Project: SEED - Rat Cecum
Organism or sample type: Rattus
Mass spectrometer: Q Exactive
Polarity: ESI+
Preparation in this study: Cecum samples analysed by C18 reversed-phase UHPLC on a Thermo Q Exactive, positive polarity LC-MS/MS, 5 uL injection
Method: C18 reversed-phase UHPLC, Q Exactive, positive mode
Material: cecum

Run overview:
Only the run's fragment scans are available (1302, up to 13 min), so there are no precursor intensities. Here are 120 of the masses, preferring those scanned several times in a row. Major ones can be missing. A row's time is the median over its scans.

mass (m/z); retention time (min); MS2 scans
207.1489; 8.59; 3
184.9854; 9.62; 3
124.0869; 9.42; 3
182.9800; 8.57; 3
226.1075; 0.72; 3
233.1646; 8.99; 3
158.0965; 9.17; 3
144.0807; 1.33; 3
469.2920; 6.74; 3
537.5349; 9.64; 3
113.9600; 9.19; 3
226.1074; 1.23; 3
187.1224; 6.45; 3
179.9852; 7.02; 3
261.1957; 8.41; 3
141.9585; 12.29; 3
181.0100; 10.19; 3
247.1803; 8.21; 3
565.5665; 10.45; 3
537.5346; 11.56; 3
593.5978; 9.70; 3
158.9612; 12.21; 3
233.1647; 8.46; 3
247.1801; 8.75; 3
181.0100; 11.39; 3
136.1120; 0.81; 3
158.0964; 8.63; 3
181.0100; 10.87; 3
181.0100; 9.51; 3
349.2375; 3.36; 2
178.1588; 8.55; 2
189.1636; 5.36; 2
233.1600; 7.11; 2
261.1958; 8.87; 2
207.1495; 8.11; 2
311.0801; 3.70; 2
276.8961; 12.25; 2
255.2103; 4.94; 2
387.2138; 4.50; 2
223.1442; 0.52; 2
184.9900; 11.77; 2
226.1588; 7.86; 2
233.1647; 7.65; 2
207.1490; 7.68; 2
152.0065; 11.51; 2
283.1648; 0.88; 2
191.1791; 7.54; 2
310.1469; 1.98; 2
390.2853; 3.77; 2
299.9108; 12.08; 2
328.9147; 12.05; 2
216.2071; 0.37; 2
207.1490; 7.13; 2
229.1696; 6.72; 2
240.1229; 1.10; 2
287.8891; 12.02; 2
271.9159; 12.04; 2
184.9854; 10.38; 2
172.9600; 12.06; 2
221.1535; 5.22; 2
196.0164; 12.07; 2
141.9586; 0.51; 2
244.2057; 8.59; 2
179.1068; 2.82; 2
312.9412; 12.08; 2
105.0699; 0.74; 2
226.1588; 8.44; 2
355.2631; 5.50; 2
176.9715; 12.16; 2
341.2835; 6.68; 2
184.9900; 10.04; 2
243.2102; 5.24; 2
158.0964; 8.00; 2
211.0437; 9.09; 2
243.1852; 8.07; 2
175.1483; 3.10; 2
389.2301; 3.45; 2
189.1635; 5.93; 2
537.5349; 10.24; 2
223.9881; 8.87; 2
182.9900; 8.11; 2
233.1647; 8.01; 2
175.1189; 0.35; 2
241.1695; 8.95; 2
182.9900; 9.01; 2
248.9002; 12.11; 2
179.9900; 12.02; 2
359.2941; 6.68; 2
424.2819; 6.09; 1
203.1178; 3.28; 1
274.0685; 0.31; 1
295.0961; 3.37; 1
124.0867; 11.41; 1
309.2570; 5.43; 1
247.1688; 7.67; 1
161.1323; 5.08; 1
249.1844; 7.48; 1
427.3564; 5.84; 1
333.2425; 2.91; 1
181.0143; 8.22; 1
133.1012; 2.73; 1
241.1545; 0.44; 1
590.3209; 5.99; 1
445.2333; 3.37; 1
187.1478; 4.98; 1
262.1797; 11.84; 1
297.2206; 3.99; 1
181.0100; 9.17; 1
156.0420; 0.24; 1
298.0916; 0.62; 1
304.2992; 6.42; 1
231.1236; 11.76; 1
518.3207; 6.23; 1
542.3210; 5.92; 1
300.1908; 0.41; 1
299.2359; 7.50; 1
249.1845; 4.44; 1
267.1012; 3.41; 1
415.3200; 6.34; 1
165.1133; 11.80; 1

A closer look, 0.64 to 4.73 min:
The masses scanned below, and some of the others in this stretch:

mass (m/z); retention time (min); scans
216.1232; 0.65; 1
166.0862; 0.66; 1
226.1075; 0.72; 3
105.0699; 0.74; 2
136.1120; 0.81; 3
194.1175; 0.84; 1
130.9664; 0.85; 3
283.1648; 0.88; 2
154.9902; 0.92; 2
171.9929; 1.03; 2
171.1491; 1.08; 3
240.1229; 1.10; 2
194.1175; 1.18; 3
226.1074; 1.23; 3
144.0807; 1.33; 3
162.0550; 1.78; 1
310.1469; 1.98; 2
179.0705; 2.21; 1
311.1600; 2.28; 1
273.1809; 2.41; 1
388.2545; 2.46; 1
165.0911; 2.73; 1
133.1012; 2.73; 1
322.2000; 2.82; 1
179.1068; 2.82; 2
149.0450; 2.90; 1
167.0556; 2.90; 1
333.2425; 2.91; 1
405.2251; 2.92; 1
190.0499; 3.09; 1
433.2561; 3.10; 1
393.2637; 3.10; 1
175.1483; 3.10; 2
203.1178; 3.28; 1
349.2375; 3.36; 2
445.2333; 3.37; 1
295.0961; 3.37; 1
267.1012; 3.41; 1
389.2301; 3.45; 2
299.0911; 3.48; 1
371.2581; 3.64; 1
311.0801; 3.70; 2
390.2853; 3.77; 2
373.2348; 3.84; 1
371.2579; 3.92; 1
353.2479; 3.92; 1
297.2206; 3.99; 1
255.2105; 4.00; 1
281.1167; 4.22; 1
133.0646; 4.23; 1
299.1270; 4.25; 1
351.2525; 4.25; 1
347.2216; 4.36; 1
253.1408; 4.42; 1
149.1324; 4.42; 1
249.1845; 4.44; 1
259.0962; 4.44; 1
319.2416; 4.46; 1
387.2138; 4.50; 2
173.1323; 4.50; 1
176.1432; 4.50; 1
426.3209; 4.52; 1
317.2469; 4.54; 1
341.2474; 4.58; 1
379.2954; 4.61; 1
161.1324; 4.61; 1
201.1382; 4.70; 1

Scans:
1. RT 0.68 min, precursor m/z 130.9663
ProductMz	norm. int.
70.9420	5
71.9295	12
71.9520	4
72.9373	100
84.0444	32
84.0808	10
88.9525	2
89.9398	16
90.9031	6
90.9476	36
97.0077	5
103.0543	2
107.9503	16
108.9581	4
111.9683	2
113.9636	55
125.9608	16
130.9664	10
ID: Reads as inorganic or metal-containing ion.

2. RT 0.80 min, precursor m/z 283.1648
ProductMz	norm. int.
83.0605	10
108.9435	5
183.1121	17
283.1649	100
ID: Ion formula probably C14H23N2O4+. Another ion of the same compound would help confirm this.
Annotated peaks:
283.1649 C14H23N2O4+ precursor
183.1121 C9H15N2O2+
83.0605 C4H7N2+

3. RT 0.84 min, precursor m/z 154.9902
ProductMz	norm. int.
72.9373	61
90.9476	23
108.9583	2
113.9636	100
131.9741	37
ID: Reads as inorganic or metal-containing ion.

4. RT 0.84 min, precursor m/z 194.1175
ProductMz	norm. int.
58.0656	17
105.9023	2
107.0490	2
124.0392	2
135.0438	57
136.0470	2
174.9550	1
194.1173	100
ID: Tentatively (4-carboxyphenyl)methyl-trimethylazanium, C[N+](C)(C)Cc1ccc(C(=O)O)cc1 (C11H16NO2, [M]+).
Chance of each structure for C11H16NO2 [M]+:
0.58 (4-carboxyphenyl)methyl-trimethylazanium, C[N+](C)(C)Cc1ccc(C(=O)O)cc1
0.06 (3-carboxyphenyl)methyl-trimethylazanium, C[N+](C)(C)Cc1cccc(C(=O)O)c1
0.36 none of these
Annotated peaks:
194.1173 C11H16NO2+ precursor
135.0438 C8H7O2+ (C3H9N lost)
58.0656 C3H8N+

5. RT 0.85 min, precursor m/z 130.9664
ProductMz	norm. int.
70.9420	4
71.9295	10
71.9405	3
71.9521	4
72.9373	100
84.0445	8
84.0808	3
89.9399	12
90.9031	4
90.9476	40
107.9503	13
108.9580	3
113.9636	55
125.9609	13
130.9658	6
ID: Reads as inorganic or metal-containing ion.

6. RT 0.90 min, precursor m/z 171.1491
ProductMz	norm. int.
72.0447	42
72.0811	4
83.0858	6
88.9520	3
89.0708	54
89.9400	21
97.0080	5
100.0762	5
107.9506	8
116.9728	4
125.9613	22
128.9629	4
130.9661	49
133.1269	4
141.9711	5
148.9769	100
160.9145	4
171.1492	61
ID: Ion formula probably C9H19N2O+. Some main peaks are unassigned, so the spectrum may be mixed.

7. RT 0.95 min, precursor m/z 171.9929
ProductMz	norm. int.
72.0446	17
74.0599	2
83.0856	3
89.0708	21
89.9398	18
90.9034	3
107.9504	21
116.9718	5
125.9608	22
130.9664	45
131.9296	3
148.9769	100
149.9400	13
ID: Reads as inorganic or metal-containing ion.

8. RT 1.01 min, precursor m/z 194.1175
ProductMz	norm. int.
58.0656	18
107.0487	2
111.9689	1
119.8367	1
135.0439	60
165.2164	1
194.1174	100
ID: Tentatively (4-carboxyphenyl)methyl-trimethylazanium, C[N+](C)(C)Cc1ccc(C(=O)O)cc1 (C11H16NO2, [M]+).
Chance of each structure for C11H16NO2 [M]+:
0.58 (4-carboxyphenyl)methyl-trimethylazanium, C[N+](C)(C)Cc1ccc(C(=O)O)cc1
0.06 (3-carboxyphenyl)methyl-trimethylazanium, C[N+](C)(C)Cc1cccc(C(=O)O)c1
0.36 none of these
Annotated peaks:
194.1174 C11H16NO2+ precursor
135.0439 C8H7O2+ (C3H9N lost)
58.0656 C3H8N+

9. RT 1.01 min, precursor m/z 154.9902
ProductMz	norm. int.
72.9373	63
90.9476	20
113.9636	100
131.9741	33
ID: Reads as inorganic or metal-containing ion.

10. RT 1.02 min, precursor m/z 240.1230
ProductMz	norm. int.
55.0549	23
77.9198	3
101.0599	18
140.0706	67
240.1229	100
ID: C12H18NO4+; most likely C12H17NO4 as [M+H]+. No structure assigned. This scan alone may not settle the call.
Annotated peaks:
240.1229 C12H18NO4+ precursor
140.0706 C7H10NO2+
101.0599 C5H9O2+
55.0549 C4H7+

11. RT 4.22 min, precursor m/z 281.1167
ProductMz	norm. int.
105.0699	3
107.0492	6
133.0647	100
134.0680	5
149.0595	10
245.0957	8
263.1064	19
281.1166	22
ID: The ion is C18H17O3+. Likely class: Furanoid lignans.
Annotated peaks:
281.1166 C18H17O3+ precursor
263.1064 C18H15O2+ (H2O lost)
245.0957 C18H13O+ (2 H2O lost)
149.0595 C9H9O2+
133.0647 C9H9O+
107.0492 C7H7O+

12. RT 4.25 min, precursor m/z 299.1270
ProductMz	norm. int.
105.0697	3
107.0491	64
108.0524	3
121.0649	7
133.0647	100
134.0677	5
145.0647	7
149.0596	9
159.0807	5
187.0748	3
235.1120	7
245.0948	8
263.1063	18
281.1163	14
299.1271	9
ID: Enterolactone, C18H18O4, [M+H]+, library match (level 2). SMILES O=C1OCC(Cc2cccc(O)c2)C1Cc1cccc(O)c1. Belongs to Lignans, neolignans and related compounds > Furanoid lignans.
Annotated peaks:
299.1271 C18H19O4+ precursor
281.1163 C18H17O3+ (H2O lost)
263.1063 C18H15O2+ (2 H2O lost)
235.1120 C17H15O+ (CH2O2 + H2O lost)
187.0748 C12H11O2+
159.0807 C11H11O+
149.0596 C9H9O2+
145.0647 C10H9O+
133.0647 C9H9O+
121.0649 C8H9O+
107.0491 C7H7O+
105.0697 C8H9+

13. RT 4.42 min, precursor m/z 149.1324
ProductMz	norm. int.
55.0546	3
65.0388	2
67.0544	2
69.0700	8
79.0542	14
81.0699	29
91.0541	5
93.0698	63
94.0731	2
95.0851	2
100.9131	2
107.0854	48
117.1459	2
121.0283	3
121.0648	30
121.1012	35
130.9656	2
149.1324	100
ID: The ion is C11H17+.
Annotated peaks:
149.1324 C11H17+ precursor
121.1012 C9H13+ (C2H4 lost)
107.0854 C8H11+ (C3H6 lost)
93.0698 C7H9+ (C4H8 lost)
91.0541 C7H7+ (C4H10 lost)
81.0699 C6H9+ (C5H8 lost)
79.0542 C6H7+ (C5H10 lost)
69.0700 C5H9+ (C6H8 lost)
55.0546 C4H7+ (C7H10 lost)

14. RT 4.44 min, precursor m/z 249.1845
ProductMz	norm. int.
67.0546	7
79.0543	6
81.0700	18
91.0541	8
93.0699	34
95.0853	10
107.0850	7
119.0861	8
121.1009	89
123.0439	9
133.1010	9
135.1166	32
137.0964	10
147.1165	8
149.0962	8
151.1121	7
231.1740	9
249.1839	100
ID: The ion is C16H25O2+.
Annotated peaks:
249.1839 C16H25O2+ precursor
231.1740 C16H23O+ (H2O lost)
151.1121 C10H15O+ (C6H10O lost)
149.0962 C10H13O+
147.1165 C11H15+
137.0964 C9H13O+
135.1166 C10H15+
133.1010 C10H13+
123.0439 C7H7O2+
121.1009 C9H13+
119.0861 C9H11+
107.0850 C8H11+
95.0853 C7H11+
93.0699 C7H9+
91.0541 C7H7+
81.0700 C6H9+
79.0543 C6H7+
67.0546 C5H7+

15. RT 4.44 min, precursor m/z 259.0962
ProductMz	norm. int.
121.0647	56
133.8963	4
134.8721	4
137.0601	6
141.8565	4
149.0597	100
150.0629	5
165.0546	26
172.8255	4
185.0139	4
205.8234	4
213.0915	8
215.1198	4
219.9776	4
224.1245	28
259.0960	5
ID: C15H14O4, seen as [M+H]+; assigned to O-Desmethylangolensin, CC(C(=O)c1ccc(O)cc1O)c1ccc(O)cc1. Likely class: Stilbenes.
Chance of each structure for C15H14O4 [M+H]+:
0.94 O-Desmethylangolensin, CC(C(=O)c1ccc(O)cc1O)c1ccc(O)cc1
0.06 none of these
Annotated peaks:
259.0960 C15H15O4+ precursor
213.0915 C14H13O2+ (CH2O2 lost)
165.0546 C9H9O3+ (C6H6O lost)
149.0597 C9H9O2+
137.0601 C8H9O2+
121.0647 C8H9O+

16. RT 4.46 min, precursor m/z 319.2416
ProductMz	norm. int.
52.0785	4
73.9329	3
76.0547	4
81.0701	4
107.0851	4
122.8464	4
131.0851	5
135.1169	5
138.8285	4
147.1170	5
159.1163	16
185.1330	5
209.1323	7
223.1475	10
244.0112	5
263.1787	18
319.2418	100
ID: Ion formula probably C24H31+.
Annotated peaks:
319.2418 C24H31+ precursor
263.1787 C20H23+ (C4H8 lost)
223.1475 C17H19+ (C7H12 lost)
209.1323 C16H17+
185.1330 C14H17+
159.1163 C12H15+
147.1170 C11H15+
135.1169 C10H15+
131.0851 C10H11+
107.0851 C8H11+
81.0701 C6H9+

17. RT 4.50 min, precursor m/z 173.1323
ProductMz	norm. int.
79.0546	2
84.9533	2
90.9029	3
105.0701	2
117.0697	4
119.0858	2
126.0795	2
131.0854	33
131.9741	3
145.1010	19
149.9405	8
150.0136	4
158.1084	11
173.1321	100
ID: The ion is C13H17+.
Annotated peaks:
173.1321 C13H17+ precursor
158.1084 C12H14+•
145.1010 C11H13+ (C2H4 lost)
131.0854 C10H11+ (C3H6 lost)
119.0858 C9H11+ (C4H6 lost)
117.0697 C9H9+ (C4H8 lost)
105.0701 C8H9+ (C5H8 lost)
79.0546 C6H7+ (C7H10 lost)

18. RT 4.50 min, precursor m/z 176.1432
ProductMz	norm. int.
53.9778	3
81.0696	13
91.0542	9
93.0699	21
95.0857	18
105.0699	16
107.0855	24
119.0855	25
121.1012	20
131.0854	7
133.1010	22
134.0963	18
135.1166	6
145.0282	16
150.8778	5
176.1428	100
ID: The ion is C12H18N+.
Annotated peaks:
176.1428 C12H18N+ precursor
135.1166 C10H15+ (C2H3N lost)
134.0963 C9H12N+ (C3H6 lost)
133.1010 C10H13+ (C2H5N lost)
131.0854 C10H11+ (C2H7N lost)
121.1012 C9H13+ (C3H5N lost)
119.0855 C9H11+ (C3H7N lost)
107.0855 C8H11+ (C4H7N lost)
105.0699 C8H9+ (C4H9N lost)
95.0857 C7H11+ (C5H7N lost)
93.0699 C7H9+ (C5H9N lost)
91.0542 C7H7+ (C5H11N lost)
81.0696 C6H9+ (C6H9N lost)

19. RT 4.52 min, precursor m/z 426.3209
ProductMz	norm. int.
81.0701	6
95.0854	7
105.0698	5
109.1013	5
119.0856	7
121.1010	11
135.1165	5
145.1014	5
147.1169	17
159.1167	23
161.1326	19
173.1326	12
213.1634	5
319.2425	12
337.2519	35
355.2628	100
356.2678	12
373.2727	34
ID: Tentative: cholic acid (C24H40O5, [M+NH4]+), CC(CCC(=O)O)C1CCC2C3C(O)CC4CC(O)CCC4(C)C3CC(O)C12C, or a close isomer. Compound class: Lipids and lipid-like molecules > Steroids and steroid derivatives.
Annotated peaks:
373.2727 C24H37O3+ (2 H2O + NH3 lost)
355.2628 C24H35O2+
337.2519 C24H33O+
213.1634 C16H21+
173.1326 C13H17+
161.1326 C12H17+
159.1167 C12H15+
147.1169 C11H15+
145.1014 C11H13+
135.1165 C10H15+
121.1010 C9H13+
119.0856 C9H11+
109.1013 C8H13+
105.0698 C8H9+
95.0854 C7H11+
81.0701 C6H9+

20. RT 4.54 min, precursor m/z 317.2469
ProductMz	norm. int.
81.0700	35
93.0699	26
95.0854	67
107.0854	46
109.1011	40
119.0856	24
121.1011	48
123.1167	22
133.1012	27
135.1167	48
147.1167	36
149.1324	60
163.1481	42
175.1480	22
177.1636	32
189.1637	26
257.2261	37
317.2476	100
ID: The ion is C21H33O2+.
Annotated peaks:
317.2476 C21H33O2+ precursor
257.2261 C19H29+ (C2H4O2 lost)
189.1637 C14H21+
177.1636 C13H21+
175.1480 C13H19+
163.1481 C12H19+
149.1324 C11H17+
147.1167 C11H15+
135.1167 C10H15+
133.1012 C10H13+
123.1167 C9H15+
121.1011 C9H13+
119.0856 C9H11+
109.1011 C8H13+
107.0854 C8H11+
95.0854 C7H11+
93.0699 C7H9+
81.0700 C6H9+

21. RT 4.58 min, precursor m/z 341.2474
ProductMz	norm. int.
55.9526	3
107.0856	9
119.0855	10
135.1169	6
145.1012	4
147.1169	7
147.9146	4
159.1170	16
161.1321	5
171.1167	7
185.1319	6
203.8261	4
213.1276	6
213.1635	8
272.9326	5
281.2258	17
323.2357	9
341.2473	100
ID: The ion is C23H33O2+. Likely class: Steroids and steroid derivatives.
Annotated peaks:
341.2473 C23H33O2+ precursor
323.2357 C23H31O+ (H2O lost)
281.2258 C21H29+ (C2H4O2 lost)
213.1635 C16H21+
213.1276 C15H17O+
185.1319 C14H17+
171.1167 C13H15+
161.1321 C12H17+
159.1170 C12H15+
147.1169 C11H15+
145.1012 C11H13+
135.1169 C10H15+
119.0855 C9H11+
107.0856 C8H11+

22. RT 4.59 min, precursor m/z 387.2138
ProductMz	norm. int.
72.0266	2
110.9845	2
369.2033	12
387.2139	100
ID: The ion is C21H32NaO5+.
Annotated peaks:
387.2139 C21H32NaO5+ precursor
369.2033 C21H30NaO4+ (H2O lost)

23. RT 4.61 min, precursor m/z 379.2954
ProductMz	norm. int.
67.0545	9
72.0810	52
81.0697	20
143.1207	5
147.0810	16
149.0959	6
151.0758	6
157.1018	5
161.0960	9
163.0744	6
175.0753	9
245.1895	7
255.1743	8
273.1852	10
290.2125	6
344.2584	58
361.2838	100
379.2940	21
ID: C22H39N2O3+; most likely C22H38N2O3 as [M+H]+. No structure assigned.
Annotated peaks:
379.2940 C22H39N2O3+ precursor
361.2838 C22H37N2O2+ (H2O lost)
344.2584 C22H34NO2+ (H2O + NH3 lost)
245.1895 C17H25O+
175.0753 C11H11O2+
163.0744 C10H11O2+
161.0960 C11H13O+
157.1018 C12H13+
151.0758 C9H11O2+
149.0959 C10H13O+
147.0810 C10H11O+
81.0697 C6H9+
72.0810 C4H10N+
67.0545 C5H7+

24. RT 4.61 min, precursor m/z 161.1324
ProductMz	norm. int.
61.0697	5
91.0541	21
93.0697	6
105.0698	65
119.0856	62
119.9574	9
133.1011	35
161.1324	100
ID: The ion is C12H17+.
Annotated peaks:
161.1324 C12H17+ precursor
133.1011 C10H13+ (C2H4 lost)
119.0856 C9H11+ (C3H6 lost)
105.0698 C8H9+ (C4H8 lost)
93.0697 C7H9+ (C5H8 lost)
91.0541 C7H7+ (C5H10 lost)

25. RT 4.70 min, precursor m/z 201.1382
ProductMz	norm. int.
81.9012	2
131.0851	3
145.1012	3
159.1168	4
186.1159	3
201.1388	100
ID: The ion is C13H17N2+.
Annotated peaks:
201.1388 C13H17N2+ precursor
186.1159 C12H14N2+•
159.1168 C12H15+ (CH2N2 lost)
145.1012 C11H13+ (C2H4N2 lost)
131.0851 C10H11+ (C3H6N2 lost)

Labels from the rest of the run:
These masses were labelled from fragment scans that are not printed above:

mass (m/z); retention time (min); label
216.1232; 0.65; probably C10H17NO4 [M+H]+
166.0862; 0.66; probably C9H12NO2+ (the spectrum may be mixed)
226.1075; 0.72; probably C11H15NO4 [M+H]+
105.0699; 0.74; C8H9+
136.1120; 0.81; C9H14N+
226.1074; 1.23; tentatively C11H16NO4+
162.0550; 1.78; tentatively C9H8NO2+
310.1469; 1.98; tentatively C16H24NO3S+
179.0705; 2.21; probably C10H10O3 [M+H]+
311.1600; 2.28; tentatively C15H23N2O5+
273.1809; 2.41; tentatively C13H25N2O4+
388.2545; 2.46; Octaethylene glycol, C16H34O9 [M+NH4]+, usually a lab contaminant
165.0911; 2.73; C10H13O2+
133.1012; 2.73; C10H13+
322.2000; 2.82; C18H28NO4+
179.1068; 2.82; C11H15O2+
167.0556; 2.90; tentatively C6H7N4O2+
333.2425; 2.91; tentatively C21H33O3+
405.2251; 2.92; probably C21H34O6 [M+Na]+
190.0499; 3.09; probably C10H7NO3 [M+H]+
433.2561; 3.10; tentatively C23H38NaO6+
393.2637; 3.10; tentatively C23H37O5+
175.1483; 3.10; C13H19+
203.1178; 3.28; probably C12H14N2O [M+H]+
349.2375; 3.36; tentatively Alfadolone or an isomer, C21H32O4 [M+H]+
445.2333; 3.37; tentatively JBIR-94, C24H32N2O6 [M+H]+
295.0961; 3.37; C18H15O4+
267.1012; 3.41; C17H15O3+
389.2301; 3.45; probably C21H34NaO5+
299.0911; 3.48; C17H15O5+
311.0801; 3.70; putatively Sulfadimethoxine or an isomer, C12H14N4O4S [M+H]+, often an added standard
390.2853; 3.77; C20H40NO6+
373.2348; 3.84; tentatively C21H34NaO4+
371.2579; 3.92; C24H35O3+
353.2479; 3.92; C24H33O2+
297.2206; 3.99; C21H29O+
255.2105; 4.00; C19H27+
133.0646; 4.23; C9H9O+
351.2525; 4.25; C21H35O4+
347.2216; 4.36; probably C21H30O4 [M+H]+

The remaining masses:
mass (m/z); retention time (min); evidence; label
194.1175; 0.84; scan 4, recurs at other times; tentatively (4-carboxyphenyl)methyl-trimethylazanium, C11H16NO2 [M]+, usually a lab contaminant (perhaps background, or a peak's tail)
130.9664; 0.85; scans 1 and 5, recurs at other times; probably an inorganic or metal-containing ion (perhaps background, or a peak's tail)
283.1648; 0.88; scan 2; tentatively C14H23N2O4+
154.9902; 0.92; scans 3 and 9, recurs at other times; probably an inorganic or metal-containing ion (perhaps background, or a peak's tail)
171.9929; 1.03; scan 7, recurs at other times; probably an inorganic or metal-containing ion (perhaps background, or a peak's tail)
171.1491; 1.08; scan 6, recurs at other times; tentatively C9H19N2O+ (the spectrum may be mixed) (perhaps background, or a peak's tail)
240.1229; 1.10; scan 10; probably C12H17NO4 [M+H]+
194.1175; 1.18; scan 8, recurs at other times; tentatively (4-carboxyphenyl)methyl-trimethylazanium, C11H16NO2 [M]+, usually a lab contaminant (perhaps background, or a peak's tail)
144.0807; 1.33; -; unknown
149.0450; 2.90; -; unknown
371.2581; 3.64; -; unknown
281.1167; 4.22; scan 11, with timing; probably [M+H-H2O]+ of the molecule that gives 299.1270 (putatively Enterolactone)
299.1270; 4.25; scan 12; putatively Enterolactone, C18H18O4 [M+H]+
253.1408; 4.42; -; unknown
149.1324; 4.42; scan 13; C11H17+
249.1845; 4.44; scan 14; C16H25O2+
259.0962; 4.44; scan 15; O-Desmethylangolensin, C15H14O4 [M+H]+
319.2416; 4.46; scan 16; tentatively C24H31+
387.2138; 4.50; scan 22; C21H32NaO5+
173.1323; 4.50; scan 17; C13H17+
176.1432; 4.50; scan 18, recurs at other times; C12H18N+ (perhaps background, or a peak's tail)
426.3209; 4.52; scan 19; tentatively cholic acid or an isomer, C24H40O5 [M+NH4]+
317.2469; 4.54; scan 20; C21H33O2+
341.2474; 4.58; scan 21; C23H33O2+
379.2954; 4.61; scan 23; probably C22H38N2O3 [M+H]+
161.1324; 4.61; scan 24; C12H17+
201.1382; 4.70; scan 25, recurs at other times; C13H17N2+ (perhaps background, or a peak's tail)

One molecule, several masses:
- At 4.25 min, 2 masses probably come from one molecule, putatively Enterolactone (C18H18O4): 299.1270 [M+H]+ and 281.1167 [M+H-H2O]+.